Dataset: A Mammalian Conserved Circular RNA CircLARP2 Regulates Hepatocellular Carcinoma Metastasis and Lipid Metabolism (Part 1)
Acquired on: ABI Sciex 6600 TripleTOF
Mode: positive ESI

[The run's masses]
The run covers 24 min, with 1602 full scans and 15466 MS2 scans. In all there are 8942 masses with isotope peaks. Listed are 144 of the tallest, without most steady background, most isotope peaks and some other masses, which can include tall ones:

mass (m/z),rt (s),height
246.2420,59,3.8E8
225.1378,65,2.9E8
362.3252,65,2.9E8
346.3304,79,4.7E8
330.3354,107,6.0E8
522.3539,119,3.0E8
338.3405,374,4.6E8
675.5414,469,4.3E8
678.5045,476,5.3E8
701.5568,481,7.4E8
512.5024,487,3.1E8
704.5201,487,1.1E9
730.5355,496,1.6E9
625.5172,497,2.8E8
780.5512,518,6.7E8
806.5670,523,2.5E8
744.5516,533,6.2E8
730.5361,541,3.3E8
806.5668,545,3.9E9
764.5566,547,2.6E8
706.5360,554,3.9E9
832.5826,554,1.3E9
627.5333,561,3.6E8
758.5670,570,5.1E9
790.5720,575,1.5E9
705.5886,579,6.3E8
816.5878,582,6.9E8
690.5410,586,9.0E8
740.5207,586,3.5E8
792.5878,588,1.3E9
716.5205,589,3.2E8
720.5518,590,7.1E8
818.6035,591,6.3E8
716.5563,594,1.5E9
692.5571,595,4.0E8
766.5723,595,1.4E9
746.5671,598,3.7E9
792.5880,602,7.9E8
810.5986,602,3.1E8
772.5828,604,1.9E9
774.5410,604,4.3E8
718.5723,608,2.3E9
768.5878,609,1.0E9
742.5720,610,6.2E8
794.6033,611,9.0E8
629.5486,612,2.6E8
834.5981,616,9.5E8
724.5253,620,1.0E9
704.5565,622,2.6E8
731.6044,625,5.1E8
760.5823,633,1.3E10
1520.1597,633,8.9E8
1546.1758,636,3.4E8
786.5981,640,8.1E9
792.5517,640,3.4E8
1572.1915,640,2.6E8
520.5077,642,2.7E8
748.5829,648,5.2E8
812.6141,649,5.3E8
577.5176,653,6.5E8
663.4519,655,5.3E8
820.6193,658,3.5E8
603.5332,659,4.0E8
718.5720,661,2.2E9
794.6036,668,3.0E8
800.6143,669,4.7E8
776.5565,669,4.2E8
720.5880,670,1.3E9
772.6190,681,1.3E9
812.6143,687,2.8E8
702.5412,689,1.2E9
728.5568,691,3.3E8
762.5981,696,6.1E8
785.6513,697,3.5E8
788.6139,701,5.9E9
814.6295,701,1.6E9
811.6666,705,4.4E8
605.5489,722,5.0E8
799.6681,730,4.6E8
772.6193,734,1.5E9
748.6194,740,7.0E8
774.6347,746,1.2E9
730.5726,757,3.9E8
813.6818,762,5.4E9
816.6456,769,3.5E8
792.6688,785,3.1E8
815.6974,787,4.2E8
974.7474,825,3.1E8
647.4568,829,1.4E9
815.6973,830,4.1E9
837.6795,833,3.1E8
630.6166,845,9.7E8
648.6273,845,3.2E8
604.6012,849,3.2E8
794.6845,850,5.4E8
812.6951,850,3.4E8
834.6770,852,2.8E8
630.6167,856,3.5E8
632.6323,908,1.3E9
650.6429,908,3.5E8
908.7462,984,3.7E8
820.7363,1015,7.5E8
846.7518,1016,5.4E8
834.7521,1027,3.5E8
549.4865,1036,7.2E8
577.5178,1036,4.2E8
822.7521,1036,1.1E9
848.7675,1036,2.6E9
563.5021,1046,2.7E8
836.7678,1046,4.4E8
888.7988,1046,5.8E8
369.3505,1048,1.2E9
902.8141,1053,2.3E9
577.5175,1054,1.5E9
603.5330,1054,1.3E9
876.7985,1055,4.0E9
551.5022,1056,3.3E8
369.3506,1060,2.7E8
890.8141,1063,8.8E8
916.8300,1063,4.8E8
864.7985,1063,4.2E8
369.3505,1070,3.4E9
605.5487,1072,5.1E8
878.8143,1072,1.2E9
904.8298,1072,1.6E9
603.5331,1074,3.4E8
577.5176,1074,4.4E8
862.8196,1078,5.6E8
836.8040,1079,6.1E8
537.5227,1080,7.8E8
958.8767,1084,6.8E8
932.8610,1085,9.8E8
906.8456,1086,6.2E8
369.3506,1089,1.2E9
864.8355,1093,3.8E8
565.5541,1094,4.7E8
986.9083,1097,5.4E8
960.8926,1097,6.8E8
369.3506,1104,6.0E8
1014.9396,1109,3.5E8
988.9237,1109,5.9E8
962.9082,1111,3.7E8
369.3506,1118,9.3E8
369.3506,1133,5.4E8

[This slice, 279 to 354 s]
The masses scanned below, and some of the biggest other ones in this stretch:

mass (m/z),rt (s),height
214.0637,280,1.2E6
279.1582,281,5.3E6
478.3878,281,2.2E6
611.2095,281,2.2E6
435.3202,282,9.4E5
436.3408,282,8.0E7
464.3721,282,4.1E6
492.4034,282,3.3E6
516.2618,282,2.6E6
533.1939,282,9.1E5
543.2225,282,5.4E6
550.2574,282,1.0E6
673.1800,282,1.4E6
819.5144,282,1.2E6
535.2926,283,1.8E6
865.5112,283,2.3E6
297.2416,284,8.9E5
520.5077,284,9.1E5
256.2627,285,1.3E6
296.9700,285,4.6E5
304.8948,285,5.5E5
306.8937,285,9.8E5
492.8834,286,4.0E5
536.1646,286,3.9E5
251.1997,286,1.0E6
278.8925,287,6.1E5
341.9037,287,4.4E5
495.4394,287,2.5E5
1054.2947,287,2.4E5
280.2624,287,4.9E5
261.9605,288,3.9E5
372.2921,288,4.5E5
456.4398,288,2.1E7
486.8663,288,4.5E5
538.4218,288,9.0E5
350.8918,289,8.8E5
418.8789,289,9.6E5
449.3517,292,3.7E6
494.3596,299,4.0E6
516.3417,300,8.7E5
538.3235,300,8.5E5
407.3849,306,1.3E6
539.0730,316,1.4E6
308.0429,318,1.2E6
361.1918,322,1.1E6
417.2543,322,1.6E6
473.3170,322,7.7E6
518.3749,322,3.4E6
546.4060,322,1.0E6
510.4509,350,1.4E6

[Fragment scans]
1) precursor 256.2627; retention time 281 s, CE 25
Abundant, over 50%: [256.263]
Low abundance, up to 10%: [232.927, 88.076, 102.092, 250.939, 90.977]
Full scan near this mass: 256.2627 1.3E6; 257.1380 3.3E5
C16H34NO+; most likely C16H33NO as [M+H]+. No structure assigned.

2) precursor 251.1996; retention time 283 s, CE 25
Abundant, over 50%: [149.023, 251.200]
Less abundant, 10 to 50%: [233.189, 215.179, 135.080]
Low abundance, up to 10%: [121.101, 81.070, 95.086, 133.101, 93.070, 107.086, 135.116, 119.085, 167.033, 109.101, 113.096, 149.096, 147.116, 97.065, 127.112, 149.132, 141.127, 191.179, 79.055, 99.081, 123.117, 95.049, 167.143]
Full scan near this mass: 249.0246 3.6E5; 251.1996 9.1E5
Precursor loses H2O to 233.189, 2 H2O to 215.179. The ion is C16H27O2+.

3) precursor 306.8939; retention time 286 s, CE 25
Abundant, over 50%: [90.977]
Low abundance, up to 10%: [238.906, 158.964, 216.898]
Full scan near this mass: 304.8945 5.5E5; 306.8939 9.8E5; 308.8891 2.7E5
Reads as inorganic or metal-containing ion.

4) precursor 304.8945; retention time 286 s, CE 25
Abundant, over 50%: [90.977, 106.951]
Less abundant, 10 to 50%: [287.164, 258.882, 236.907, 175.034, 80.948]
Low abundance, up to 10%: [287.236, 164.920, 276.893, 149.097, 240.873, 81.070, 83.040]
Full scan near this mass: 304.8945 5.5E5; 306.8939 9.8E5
Reads as inorganic or metal-containing ion.

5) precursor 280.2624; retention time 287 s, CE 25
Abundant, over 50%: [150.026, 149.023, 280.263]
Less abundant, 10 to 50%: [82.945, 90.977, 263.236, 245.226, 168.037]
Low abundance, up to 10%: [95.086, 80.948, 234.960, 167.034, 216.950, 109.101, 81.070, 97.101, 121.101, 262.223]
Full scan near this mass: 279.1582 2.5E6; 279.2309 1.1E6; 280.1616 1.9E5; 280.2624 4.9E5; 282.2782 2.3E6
Precursor loses NH3 to 263.236, H2O + NH3 to 245.226. Tentative composition C18H34NO+. This spectrum alone may not be enough to confirm it. Some main peaks are unassigned, so the spectrum may be mixed.

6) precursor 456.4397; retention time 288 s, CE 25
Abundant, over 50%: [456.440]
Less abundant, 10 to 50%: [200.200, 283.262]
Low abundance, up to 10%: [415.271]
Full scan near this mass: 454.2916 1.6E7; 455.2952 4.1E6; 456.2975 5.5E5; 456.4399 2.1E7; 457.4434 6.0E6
Formula C28H57NO3 ([M+H]+), rings plus double bonds: 1. No structure assigned.

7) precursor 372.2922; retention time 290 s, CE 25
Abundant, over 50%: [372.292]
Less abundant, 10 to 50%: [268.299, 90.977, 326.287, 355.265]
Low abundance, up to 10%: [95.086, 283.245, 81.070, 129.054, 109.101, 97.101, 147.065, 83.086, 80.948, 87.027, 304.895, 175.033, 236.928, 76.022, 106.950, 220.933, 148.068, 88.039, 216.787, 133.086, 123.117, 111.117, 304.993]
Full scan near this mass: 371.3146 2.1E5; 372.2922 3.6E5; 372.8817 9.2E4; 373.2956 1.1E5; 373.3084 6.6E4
Precursor loses CH2O2 to 326.287. C21H42NO2S+; most likely C21H41NO2S as [M+H]+. No structure assigned.

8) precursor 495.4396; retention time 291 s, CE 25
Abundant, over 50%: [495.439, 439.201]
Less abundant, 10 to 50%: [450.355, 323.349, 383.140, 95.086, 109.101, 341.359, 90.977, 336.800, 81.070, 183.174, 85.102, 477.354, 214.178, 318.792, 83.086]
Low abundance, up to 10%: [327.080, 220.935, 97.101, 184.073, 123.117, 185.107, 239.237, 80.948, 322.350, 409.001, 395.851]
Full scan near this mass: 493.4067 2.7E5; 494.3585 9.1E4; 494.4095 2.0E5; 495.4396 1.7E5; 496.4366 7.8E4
Small ions: 109.101 C8H13+, 97.101 C7H13+, 95.086 C7H11+, 85.102 C6H13+, 81.070 C6H9+. Formula: undetermined. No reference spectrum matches.

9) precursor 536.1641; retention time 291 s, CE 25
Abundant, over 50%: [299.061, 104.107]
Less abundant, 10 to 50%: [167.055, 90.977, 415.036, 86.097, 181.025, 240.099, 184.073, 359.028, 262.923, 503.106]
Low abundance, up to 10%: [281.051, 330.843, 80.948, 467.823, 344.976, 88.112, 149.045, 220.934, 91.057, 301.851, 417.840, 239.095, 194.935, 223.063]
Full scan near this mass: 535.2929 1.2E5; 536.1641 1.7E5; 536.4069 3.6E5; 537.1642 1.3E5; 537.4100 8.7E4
Reads as siloxane background ion. The spectrum may be mixed.

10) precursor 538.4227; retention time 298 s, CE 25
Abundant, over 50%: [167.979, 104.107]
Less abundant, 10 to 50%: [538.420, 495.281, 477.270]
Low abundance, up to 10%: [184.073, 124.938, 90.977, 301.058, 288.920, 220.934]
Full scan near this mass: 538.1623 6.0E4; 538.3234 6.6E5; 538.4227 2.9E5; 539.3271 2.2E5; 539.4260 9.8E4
Fragments: 184.073 C5H15NO4P+, 104.107 C5H14NO+. C28H61NO6P+; most likely C28H60NO6P as [M+H]+. No structure assigned. The spectrum may be mixed.

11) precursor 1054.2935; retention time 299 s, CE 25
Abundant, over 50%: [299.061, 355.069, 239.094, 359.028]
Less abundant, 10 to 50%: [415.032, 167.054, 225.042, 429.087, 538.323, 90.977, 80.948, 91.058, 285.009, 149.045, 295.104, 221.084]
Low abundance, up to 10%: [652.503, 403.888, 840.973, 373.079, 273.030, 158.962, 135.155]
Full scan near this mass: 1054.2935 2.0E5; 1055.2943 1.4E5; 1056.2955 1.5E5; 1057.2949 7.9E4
Reads as siloxane background ion.

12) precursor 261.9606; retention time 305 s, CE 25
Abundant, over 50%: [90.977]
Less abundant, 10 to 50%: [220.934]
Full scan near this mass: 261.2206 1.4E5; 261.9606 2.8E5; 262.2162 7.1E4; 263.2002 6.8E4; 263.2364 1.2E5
Reads as inorganic or metal-containing ion.

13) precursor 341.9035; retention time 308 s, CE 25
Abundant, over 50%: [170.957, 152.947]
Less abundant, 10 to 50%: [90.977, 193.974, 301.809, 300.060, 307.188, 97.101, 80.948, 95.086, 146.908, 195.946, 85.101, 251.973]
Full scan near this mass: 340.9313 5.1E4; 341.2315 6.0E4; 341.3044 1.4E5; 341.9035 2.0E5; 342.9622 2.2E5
Reads as inorganic or metal-containing ion.

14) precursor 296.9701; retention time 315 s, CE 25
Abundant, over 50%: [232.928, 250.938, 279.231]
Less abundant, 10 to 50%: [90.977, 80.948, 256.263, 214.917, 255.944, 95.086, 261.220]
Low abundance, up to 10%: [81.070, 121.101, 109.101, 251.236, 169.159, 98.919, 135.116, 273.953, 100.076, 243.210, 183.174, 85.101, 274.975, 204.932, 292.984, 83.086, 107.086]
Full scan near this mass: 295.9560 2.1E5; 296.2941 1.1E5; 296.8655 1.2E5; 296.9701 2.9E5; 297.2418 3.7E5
Small ions: 95.086 C7H11+, 85.101 C6H13+, 81.070 C6H9+. Formula: undetermined. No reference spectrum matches. The spectrum may be mixed.

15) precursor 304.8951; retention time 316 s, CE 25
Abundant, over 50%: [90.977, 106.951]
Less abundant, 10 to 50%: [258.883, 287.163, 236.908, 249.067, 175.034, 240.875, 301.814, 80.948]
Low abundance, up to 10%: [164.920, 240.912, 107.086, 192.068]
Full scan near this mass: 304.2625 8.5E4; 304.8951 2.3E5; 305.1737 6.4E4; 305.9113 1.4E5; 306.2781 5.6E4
Reads as inorganic or metal-containing ion.

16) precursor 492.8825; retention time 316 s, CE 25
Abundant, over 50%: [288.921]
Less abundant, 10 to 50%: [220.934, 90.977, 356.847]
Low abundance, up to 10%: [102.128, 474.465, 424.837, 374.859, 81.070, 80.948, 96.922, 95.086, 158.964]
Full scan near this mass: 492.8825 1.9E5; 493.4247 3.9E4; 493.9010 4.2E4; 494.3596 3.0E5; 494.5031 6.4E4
Reads as inorganic or metal-containing ion.

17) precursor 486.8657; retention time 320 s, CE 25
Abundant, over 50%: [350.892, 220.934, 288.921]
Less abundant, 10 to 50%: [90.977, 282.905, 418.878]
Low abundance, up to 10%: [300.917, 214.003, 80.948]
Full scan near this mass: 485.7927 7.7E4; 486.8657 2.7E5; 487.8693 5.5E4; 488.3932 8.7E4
Reads as inorganic or metal-containing ion.

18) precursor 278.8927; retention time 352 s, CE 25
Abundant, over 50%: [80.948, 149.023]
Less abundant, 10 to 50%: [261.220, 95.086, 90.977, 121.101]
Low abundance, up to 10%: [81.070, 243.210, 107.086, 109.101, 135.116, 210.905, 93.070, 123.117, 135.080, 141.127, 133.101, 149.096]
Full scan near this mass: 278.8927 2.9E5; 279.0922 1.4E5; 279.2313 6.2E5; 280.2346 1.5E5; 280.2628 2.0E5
Formula: undetermined. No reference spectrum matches. The spectrum may be mixed.

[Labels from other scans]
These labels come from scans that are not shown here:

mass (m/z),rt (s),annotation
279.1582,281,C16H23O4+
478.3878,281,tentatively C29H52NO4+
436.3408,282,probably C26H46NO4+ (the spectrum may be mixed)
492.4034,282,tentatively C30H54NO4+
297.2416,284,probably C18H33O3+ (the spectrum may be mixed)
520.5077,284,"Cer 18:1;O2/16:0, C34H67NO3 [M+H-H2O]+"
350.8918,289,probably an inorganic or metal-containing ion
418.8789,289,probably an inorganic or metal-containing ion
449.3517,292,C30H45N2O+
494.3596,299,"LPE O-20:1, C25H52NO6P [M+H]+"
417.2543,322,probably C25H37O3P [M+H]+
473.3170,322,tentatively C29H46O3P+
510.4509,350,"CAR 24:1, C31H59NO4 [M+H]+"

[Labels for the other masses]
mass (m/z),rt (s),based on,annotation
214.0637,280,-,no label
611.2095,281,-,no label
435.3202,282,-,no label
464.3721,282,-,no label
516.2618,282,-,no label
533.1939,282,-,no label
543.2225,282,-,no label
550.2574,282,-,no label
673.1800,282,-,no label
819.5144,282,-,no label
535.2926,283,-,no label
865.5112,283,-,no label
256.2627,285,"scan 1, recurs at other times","probably C16H33NO [M+H]+ (perhaps background, or a peak's tail)"
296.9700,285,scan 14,no label
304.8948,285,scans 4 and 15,probably an inorganic or metal-containing ion
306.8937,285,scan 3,probably an inorganic or metal-containing ion
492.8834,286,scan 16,probably an inorganic or metal-containing ion
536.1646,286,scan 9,probably a siloxane background ion
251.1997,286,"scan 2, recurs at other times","probably C16H27O2+ (perhaps background, or a peak's tail)"
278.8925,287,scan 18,no label
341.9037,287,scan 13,probably an inorganic or metal-containing ion
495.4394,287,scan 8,no label
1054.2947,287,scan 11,probably a siloxane background ion
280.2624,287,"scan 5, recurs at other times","tentatively C18H34NO+ (the spectrum may be mixed) (perhaps background, or a peak's tail)"
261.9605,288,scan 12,probably an inorganic or metal-containing ion
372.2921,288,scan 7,probably C21H41NO2S [M+H]+
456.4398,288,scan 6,probably C28H57NO3 [M+H]+
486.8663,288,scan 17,probably an inorganic or metal-containing ion
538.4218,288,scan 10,probably C28H60NO6P [M+H]+ (the spectrum may be mixed)
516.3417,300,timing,probably [M+Na]+ of the molecule that gives 494.3596 (LPE O-20:1)
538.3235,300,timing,probably [M+2Na-H]+ of the molecule that gives 494.3596 (LPE O-20:1)
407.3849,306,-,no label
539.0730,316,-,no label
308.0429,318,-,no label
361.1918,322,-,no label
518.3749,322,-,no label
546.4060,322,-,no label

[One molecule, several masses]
- At 299 s, 3 masses probably come from one molecule, LPE O-20:1 (C25H52NO6P): 494.3596 [M+H]+, 516.3417 [M+Na]+ and 538.3235 [M+2Na-H]+.